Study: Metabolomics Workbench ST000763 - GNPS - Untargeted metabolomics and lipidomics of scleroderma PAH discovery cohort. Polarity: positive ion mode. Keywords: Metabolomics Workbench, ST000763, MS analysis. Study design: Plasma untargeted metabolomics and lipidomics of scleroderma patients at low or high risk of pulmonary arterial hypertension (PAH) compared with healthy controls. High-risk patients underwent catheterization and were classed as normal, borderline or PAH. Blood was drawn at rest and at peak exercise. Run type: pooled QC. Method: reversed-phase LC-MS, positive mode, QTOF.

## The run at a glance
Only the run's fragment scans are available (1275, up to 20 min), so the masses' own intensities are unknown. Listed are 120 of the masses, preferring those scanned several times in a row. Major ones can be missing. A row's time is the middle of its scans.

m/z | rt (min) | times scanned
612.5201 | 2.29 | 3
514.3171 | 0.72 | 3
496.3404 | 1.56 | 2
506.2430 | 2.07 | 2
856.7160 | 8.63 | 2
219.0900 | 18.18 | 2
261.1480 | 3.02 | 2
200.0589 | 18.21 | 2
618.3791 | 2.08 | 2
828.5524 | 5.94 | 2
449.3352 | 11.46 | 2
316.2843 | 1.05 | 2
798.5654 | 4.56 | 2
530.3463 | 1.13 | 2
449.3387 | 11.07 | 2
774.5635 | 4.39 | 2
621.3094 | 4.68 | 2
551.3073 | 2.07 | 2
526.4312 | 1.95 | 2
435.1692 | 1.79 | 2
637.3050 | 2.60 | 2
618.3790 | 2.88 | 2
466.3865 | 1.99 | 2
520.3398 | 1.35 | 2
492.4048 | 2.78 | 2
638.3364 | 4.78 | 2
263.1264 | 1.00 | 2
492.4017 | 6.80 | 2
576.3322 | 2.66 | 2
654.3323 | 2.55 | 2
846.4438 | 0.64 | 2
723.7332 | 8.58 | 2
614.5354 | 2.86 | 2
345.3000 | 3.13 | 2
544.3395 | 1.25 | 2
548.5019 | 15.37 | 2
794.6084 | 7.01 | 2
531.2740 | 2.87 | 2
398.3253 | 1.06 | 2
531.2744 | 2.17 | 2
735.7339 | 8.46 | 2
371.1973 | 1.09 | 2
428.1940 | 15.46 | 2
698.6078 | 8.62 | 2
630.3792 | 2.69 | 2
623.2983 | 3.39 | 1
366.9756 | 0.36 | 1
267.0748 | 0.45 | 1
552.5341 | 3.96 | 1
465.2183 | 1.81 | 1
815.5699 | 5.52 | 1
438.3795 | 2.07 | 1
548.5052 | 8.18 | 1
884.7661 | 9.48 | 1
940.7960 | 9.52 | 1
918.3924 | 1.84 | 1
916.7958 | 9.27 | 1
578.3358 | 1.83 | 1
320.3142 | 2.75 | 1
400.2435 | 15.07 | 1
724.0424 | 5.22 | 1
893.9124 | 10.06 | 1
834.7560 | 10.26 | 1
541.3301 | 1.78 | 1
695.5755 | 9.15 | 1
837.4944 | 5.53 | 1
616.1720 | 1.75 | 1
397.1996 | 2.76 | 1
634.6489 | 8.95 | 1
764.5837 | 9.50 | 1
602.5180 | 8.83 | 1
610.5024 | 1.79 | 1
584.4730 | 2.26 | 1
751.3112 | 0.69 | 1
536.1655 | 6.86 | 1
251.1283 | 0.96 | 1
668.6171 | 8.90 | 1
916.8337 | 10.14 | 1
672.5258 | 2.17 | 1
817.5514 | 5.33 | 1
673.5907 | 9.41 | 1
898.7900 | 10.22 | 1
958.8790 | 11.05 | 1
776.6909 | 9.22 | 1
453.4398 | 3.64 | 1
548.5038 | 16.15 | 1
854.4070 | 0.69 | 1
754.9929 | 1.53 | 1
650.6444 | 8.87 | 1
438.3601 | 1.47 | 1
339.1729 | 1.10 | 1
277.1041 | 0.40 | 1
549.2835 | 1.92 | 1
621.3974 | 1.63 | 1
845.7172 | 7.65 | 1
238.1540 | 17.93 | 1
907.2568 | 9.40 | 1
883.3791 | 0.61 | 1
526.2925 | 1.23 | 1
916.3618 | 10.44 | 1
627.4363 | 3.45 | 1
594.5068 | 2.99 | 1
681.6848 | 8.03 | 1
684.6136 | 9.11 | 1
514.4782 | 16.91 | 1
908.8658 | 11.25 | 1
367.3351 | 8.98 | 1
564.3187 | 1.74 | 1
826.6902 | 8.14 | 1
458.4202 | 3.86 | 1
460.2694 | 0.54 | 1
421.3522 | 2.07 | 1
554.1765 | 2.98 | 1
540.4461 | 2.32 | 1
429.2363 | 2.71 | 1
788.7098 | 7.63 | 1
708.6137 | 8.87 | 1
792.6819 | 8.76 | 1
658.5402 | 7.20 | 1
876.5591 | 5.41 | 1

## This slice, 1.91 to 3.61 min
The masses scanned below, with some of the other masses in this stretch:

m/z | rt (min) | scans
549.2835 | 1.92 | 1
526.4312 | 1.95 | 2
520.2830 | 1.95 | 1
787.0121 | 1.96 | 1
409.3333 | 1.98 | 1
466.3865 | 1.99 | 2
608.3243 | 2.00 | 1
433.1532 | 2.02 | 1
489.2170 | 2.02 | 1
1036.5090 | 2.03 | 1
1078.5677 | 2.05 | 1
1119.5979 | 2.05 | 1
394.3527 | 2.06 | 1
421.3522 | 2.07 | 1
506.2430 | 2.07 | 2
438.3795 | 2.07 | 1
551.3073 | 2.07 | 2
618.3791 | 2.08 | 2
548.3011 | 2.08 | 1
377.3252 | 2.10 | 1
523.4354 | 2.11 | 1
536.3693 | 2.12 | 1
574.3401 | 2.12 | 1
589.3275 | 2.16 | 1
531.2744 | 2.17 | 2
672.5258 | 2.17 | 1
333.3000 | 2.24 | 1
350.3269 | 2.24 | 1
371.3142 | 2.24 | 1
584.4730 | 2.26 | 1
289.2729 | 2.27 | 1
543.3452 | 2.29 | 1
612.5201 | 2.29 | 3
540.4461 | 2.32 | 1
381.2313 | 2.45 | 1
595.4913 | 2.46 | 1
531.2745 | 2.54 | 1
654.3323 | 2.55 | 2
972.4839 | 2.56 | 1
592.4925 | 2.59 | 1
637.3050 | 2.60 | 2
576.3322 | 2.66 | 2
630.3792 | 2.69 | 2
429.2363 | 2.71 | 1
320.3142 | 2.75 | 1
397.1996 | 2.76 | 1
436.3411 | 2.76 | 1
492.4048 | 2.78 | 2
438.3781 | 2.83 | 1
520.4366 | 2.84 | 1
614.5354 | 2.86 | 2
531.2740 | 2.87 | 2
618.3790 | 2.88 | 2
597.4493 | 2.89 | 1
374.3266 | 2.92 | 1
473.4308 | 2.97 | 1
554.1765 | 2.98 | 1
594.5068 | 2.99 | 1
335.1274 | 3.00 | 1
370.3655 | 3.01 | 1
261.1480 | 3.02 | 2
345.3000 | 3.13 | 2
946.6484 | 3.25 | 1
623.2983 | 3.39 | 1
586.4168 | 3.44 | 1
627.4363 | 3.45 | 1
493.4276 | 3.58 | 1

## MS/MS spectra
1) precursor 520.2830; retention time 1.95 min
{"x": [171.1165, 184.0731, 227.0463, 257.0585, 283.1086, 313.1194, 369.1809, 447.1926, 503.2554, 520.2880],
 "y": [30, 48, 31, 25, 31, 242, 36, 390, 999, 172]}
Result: Losses from the precursor: NH3 to 503.2554. Tentative formulas, best first: C28H43NO6P+, score 0.39.

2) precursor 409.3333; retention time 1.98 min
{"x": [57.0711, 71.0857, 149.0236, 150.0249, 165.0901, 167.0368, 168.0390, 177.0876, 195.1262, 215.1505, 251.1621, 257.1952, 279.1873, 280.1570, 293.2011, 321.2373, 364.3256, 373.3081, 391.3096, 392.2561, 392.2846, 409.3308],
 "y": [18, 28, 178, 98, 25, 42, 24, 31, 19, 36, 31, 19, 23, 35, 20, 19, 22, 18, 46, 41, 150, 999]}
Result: Best ion formula, uncertain: C25H45O4+. This scan alone may not settle the call.

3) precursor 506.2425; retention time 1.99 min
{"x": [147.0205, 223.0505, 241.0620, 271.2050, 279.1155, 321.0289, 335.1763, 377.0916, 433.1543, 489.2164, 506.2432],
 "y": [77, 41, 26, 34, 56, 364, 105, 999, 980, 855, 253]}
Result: Likely formula C23H38O7P2 ([M+NH4]+, ion C23H42NO7P2+).
Structure candidates for C23H38O7P2 [M+NH4]+, most likely first: CC(C)(C)c1cc(C(C)(C)C)c(OP2OCC3(CO2)COP(=O)(O)OC3)c(C(C)(C)C)c1 (in silico) (0.18) | something else (0.82)
Peak assignments: 506.2432: C23H42NO7P2+ (precursor) | 489.2164: C23H39O7P2+ (NH3 lost) | 433.1543: C19H31O7P2+ (C4H11N lost) | 377.0916: C15H23O7P2+ | 321.0289: C11H15O7P2+ | 279.1155: C15H20O3P+ | 223.0505: C4H17O6P2+ | 147.0205: C5H8O3P+

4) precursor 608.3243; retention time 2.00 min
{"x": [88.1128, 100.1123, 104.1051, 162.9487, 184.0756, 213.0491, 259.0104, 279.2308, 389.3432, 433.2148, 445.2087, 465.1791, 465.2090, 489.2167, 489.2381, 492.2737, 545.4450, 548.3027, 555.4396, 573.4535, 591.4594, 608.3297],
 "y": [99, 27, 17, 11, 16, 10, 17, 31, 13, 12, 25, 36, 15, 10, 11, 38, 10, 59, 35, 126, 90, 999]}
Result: Losses from the precursor: C2H4O2 to 548.3027. Fragments with one fitting formula: 100.1123 C6H14N+, 88.1128 C5H14N+.

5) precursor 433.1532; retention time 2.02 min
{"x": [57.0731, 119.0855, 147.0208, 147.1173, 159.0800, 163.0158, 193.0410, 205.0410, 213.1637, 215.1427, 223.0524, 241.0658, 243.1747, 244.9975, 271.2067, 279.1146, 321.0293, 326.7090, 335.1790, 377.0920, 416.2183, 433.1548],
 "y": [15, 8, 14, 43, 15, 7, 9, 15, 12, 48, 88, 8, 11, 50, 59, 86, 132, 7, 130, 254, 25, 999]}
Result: Losses from the precursor: C4H8 to 377.0920. Fragments with one fitting formula: 147.1173 C11H15+.

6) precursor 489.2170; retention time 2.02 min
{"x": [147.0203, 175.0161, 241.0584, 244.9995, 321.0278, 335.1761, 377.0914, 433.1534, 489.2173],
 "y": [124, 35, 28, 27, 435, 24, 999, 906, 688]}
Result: Comes out with scan 3, and together they fit one molecule, C23H38O7P2, as [M+NH4]+ there and [M+H]+ here. So this ion is probably C23H39O7P2+.
Peak assignments: 489.2173: C23H39O7P2+ (precursor) | 433.1534: C19H31O7P2+ (C4H8 lost) | 377.0914: C15H23O7P2+ | 321.0278: C11H15O7P2+ | 147.0203: C5H8O3P+

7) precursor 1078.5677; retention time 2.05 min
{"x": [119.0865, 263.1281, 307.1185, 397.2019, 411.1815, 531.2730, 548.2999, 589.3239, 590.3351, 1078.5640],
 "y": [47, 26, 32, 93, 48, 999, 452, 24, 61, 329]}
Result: Best ion formula, uncertain: C66H80NO12+. This ion alone may not settle the call. Some main peaks are unassigned, so the spectrum may be mixed.

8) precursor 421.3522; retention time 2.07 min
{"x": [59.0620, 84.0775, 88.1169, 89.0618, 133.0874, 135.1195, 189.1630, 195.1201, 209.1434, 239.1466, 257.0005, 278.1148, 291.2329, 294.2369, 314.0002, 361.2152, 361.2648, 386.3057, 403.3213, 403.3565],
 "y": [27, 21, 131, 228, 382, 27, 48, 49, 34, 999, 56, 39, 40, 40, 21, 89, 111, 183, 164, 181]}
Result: Best ion formula, uncertain: C23H49O6+. This scan alone may not settle the call.

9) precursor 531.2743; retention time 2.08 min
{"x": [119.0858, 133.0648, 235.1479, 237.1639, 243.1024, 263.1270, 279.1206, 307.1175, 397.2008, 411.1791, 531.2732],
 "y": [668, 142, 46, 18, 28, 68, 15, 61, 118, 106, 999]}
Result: Best ion formula, uncertain: C33H39O6+. This ion alone may not settle the call.
Peak assignments: 531.2732: C33H39O6+ (precursor) | 411.1791: C24H27O6+ | 397.2008: C24H29O5+ | 307.1175: C16H19O6+ | 263.1270: C15H19O4+ | 243.1024: C15H15O3+ | 235.1479: C18H19+ | 133.0648: C9H9O+ | 119.0858: C9H11+

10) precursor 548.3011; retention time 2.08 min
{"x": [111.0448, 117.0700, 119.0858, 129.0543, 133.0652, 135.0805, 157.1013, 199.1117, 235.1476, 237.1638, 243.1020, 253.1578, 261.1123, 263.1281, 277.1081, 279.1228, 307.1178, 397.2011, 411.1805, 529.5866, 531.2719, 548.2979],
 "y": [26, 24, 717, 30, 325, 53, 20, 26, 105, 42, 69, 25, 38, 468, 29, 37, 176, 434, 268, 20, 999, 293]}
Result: Likely formula C33H38O6 ([M+NH4]+, ion C33H42NO6+).
Peak assignments: 548.2979: C33H42NO6+ (precursor) | 531.2719: C33H39O6+ (NH3 lost) | 411.1805: C24H27O6+ | 397.2011: C24H29O5+ | 307.1178: C16H19O6+ | 263.1281: C15H19O4+ | 243.1020: C15H15O3+ | 237.1638: C18H21+ | 235.1476: C18H19+ | 135.0805: C9H11O+ | 133.0652: C9H9O+ | 119.0858: C9H11+

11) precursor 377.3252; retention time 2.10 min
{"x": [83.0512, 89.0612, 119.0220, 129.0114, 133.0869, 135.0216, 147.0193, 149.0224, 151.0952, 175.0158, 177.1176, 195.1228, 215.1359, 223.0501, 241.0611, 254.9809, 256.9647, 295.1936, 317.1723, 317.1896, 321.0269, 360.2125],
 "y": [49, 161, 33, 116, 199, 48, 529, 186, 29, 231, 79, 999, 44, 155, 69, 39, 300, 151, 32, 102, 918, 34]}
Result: [M+H]+ of C21H44O5; a weak lead is 2-[2-[2-(2-tridecoxyethoxy)ethoxy]ethoxy]ethanol, CCCCCCCCCCCCCOCCOCCOCCOCCO or something close to it.

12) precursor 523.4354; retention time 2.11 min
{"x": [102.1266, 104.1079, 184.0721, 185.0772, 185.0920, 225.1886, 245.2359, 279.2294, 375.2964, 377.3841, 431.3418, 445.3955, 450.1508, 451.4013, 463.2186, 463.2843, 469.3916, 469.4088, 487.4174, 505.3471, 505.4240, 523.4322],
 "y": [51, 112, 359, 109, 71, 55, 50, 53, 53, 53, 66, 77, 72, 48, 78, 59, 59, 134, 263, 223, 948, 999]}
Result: Losses from the precursor: H2O to 505.4240. Fragments with one fitting formula: 104.1079 C5H14NO+.

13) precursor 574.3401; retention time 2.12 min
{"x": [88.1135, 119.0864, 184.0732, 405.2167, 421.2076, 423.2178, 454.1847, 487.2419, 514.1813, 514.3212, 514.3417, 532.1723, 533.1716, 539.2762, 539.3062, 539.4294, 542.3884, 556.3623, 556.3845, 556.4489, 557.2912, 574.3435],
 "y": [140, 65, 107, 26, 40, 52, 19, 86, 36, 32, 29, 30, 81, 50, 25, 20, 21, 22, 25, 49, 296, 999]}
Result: Losses from the precursor: C2H4O2 to 514.3212. Fragments with one fitting formula: 119.0864 C9H11+.

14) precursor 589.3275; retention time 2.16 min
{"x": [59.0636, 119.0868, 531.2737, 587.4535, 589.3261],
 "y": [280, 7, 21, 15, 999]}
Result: Best ion formula, uncertain: C35H45N2O6+. This ion alone may not settle the call.

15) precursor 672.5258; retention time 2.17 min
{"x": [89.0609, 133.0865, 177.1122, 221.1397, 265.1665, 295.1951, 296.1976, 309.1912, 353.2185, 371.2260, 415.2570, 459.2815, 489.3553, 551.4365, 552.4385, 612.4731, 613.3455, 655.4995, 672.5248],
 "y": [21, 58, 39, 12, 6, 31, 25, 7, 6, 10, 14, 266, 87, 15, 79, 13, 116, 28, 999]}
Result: Likely formula C34H70O11 ([M+NH4]+, ion C34H74NO11+). Class: Organooxygen compounds.
Structure candidates for C34H70O11 [M+NH4]+, most likely first: CCCCCCCCCCCCCCOCCOCCOCCOCCOCCOCCOCCOCCOCCOCCO (0.35) | CCCCCCCCCCCCC(C)OCCOCCOCCOCCOCCOCCOCCOCCOCCOCCO (in silico) (0.05) | something else (0.60)
Peak assignments: 672.5248: C34H74NO11+ (precursor) | 655.4995: C34H71O11+ (NH3 lost) | 552.4385: C33H60O6+• | 459.2815: C20H43O11+ | 221.1397: C10H21O5+ | 177.1122: C8H17O4+ | 133.0865: C6H13O3+

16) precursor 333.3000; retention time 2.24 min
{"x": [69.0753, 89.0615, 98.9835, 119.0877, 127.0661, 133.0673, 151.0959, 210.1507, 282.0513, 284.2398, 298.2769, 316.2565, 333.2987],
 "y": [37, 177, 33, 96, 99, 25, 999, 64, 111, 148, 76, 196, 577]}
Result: Likely formula C19H40O4 ([M+H]+, ion C19H41O4+). This scan alone may not settle the call.
Structure candidates for C19H40O4 [M+H]+, most likely first: 2-[2-(2-tridecoxyethoxy)ethoxy]ethanol, CCCCCCCCCCCCCOCCOCCOCCO (0.43) | 2-[2-[2-(11-methyldodecoxy)ethoxy]ethoxy]ethanol, CC(C)CCCCCCCCCCOCCOCCOCCO (0.03) | 2-[2-(2-tridecan-2-yloxyethoxy)ethoxy]ethanol, CCCCCCCCCCCC(C)OCCOCCOCCO (0.03) | something else (0.51)
Peak assignments: 333.2987: C19H41O4+ (precursor) | 151.0959: C6H15O4+

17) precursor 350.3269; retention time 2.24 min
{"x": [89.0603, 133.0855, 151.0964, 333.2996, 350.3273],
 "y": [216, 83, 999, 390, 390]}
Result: Comes out with scan 16, and the two masses fit one molecule, C19H40O4, as [M+H]+ there and [M+NH4]+ here. [M+NH4]+ of C19H40O4; a weak lead is 2-[2-(2-tridecoxyethoxy)ethoxy]ethanol, CCCCCCCCCCCCCOCCOCCOCCO or something close to it.
Peak assignments: 350.3273: C19H44NO4+ (precursor) | 333.2996: C19H41O4+ (NH3 lost) | 151.0964: C6H15O4+

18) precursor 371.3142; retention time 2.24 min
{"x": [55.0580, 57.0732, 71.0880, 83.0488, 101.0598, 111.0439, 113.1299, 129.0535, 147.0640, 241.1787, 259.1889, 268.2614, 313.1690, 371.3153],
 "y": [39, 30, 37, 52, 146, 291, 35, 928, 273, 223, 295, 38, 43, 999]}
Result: Best ion formula, uncertain: C22H43O4+. This scan alone may not settle the call.

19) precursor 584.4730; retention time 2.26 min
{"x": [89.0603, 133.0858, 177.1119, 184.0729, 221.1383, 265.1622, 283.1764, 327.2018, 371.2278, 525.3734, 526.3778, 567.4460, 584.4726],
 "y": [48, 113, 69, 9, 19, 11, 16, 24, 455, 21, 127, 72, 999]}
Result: [M+NH4]+ of C30H62O9; a weak lead is CCCCCCCCCCCCCCOCCOCCOCCOCCOCCOCCOCCOCCO or something close to it. Class: Organooxygen compounds.
Structure candidates for C30H62O9 [M+NH4]+, most likely first: CCCCCCCCCCCCCCOCCOCCOCCOCCOCCOCCOCCOCCO (0.39) | CCCCCCCCCCCCC(C)OCCOCCOCCOCCOCCOCCOCCOCCO (in silico) (0.05) | something else (0.56)
Peak assignments: 584.4726: C30H66NO9+ (precursor) | 567.4460: C30H63O9+ (NH3 lost) | 371.2278: C16H35O9+ | 327.2018: C14H31O8+ | 221.1383: C10H21O5+ | 177.1119: C8H17O4+ | 133.0858: C6H13O3+ | 89.0603: C4H9O2+

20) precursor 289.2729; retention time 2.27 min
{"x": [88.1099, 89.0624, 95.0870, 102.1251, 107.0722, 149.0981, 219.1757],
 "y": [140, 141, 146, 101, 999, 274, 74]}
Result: Best ion formula, uncertain: C17H37O3+. This scan alone may not settle the call.

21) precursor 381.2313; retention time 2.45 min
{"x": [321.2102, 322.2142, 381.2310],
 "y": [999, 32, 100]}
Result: Losses from the precursor: C2H4O2 to 321.2102. Tentative formulas, best first: C18H37O6S+, score 0.11.

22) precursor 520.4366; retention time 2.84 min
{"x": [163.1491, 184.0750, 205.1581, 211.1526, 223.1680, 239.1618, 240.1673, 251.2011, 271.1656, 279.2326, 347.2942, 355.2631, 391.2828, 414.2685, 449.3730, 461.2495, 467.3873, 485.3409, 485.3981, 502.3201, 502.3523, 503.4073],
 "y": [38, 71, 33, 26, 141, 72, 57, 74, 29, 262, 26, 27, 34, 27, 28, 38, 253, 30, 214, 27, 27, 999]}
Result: Best formula C32H54O4 as [M+NH4]+; not identified further.
Peak assignments: 503.4073: C32H55O4+ (NH3 lost) | 485.3981: C32H53O3+ (H2O + NH3 lost) | 467.3873: C32H51O2+ (2 H2O + NH3 lost) | 279.2326: C18H31O2+ | 251.2011: C16H27O2+ | 184.0750: C12H10NO+

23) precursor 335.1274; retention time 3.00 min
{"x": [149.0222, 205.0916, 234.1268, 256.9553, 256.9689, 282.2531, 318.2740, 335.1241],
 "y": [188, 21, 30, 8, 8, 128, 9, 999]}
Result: Best ion formula, uncertain: C19H20NaO4+. This ion alone may not settle the call.

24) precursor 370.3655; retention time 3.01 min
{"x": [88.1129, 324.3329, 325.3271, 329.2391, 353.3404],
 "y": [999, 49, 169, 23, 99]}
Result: Composition C23H48NO2+; not identified further.
Peak assignments: 353.3404: C23H45O2+ (NH3 lost) | 88.1129: C5H14N+

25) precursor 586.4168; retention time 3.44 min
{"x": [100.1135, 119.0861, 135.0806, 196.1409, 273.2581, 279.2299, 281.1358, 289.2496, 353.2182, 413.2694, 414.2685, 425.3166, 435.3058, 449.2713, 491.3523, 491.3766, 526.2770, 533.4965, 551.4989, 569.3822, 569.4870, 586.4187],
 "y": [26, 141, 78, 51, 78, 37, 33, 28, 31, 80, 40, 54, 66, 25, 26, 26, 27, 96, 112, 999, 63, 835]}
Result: Fragments with one fitting formula: 135.0806 C9H11O+, 119.0861 C9H11+.

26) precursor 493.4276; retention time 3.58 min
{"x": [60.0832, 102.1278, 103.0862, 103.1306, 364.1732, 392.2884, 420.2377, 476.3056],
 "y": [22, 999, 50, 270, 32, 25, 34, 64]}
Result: Fragments with one fitting formula: 103.0862 C4H11N2O+, 102.1278 C6H16N+.

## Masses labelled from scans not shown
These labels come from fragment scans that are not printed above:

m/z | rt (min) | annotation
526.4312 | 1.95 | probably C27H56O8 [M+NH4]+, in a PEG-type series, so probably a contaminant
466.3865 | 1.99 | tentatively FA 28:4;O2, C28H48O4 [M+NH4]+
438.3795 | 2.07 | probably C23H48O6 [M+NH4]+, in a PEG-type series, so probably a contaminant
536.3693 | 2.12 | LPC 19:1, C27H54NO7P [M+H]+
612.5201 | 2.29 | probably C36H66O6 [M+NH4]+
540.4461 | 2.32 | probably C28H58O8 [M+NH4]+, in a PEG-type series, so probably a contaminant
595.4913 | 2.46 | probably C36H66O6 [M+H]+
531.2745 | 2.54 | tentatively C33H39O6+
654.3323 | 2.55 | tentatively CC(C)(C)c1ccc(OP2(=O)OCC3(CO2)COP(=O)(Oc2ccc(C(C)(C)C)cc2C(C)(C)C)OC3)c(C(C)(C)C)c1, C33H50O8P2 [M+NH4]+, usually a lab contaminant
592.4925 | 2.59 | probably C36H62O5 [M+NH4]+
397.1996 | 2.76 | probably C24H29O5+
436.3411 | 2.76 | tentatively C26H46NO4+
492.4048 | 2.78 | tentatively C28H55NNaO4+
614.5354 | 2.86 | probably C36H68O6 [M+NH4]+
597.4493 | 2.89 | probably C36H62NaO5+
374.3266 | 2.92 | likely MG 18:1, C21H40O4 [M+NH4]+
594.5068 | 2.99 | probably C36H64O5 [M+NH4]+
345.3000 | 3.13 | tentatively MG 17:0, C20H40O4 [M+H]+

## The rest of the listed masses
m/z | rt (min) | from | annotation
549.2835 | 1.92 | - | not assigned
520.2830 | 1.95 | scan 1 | not assigned
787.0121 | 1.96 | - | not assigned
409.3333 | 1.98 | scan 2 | tentatively C25H45O4+
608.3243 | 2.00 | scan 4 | not assigned
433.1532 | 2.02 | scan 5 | not assigned
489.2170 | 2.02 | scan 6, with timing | probably [M+H]+ of the molecule that gives 506.2430 (C23H38O7P2)
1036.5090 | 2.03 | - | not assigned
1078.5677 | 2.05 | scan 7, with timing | probably [2M+NH4]+ of the molecule that gives 548.3011 (C33H38O6)
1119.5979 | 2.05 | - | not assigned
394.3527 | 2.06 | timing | probably [M+NH4]+ of the molecule that gives 377.3252 (C21H44O5), usually a lab contaminant
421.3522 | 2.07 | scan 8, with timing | probably [M+H]+ of the molecule that gives 438.3795 (C23H48O6), in a PEG-type series, so probably a contaminant
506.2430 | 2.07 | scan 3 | probably C23H38O7P2 [M+NH4]+
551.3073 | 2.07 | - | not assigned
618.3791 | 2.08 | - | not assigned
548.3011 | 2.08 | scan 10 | probably C33H38O6 [M+NH4]+
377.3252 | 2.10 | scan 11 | tentatively 2-[2-[2-(2-tridecoxyethoxy)ethoxy]ethoxy]ethanol or an isomer, C21H44O5 [M+H]+, usually a lab contaminant
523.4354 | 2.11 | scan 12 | not assigned
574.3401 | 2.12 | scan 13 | not assigned
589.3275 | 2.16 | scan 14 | tentatively C35H45N2O6+
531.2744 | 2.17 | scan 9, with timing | probably [M+H]+ of the molecule that gives 548.3011 (C33H38O6)
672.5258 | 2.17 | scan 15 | probably C34H70O11 [M+NH4]+
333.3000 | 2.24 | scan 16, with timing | probably [M+H]+ of the molecule that gives 350.3269 (tentatively 2-[2-(2-tridecoxyethoxy)ethoxy]ethanol or an isomer), usually a lab contaminant
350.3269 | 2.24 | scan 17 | tentatively 2-[2-(2-tridecoxyethoxy)ethoxy]ethanol or an isomer, C19H40O4 [M+NH4]+, usually a lab contaminant
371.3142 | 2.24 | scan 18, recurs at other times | tentatively C22H43O4+ (perhaps background, or a peak's tail)
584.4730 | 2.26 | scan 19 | tentatively CCCCCCCCCCCCCCOCCOCCOCCOCCOCCOCCOCCOCCO or an isomer, C30H62O9 [M+NH4]+, usually a lab contaminant
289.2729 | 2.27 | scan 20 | tentatively C17H37O3+
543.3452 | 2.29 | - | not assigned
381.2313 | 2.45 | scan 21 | not assigned
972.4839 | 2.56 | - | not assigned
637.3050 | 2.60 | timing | probably [M+H]+ of the molecule that gives 654.3323 (C33H50O8P2), usually a lab contaminant
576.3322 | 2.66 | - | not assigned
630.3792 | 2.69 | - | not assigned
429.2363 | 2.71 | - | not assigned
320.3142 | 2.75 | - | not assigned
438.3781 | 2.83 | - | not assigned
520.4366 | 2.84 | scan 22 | probably C32H54O4 [M+NH4]+
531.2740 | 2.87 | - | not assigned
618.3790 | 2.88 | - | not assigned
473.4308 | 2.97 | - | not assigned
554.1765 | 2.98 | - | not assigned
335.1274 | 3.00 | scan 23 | tentatively C19H20NaO4+
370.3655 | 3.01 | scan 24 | C23H48NO2+
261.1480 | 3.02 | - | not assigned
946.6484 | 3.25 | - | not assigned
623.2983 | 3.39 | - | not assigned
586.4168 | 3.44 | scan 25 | not assigned
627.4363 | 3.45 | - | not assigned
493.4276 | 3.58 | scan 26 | not assigned

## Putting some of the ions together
- At 2.07 min, 2 masses probably come from one molecule, C23H38O7P2: 506.2430 [M+NH4]+ and 489.2170 [M+H]+.
- At 2.07 min, 2 masses probably come from one molecule, C23H48O6, in a PEG-type series, so probably a contaminant: 438.3795 [M+NH4]+ and 421.3522 [M+H]+.
- At 2.08 min, 3 masses probably come from one molecule, C33H38O6: 548.3011 [M+NH4]+, 531.2744 [M+H]+ and 1078.5677 [2M+NH4]+.
- At 2.10 min, 2 masses probably come from one molecule, tentatively 2-[2-[2-(2-tridecoxyethoxy)ethoxy]ethoxy]ethanol or an isomer (C21H44O5), usually a lab contaminant: 377.3252 [M+H]+ and 394.3527 [M+NH4]+.
- At 2.24 min, 2 masses probably come from one molecule, tentatively 2-[2-(2-tridecoxyethoxy)ethoxy]ethanol or an isomer (C19H40O4), usually a lab contaminant: 350.3269 [M+NH4]+ and 333.3000 [M+H]+.
- At 2.55 min, 2 masses probably come from one molecule, tentatively CC(C)(C)c1ccc(OP2(=O)OCC3(CO2)COP(=O)(Oc2ccc(C(C)(C)C)cc2C(C)(C)C)OC3)c(C(C)(C)C)c1 (C33H50O8P2), usually a lab contaminant: 654.3323 [M+NH4]+ and 637.3050 [M+H]+.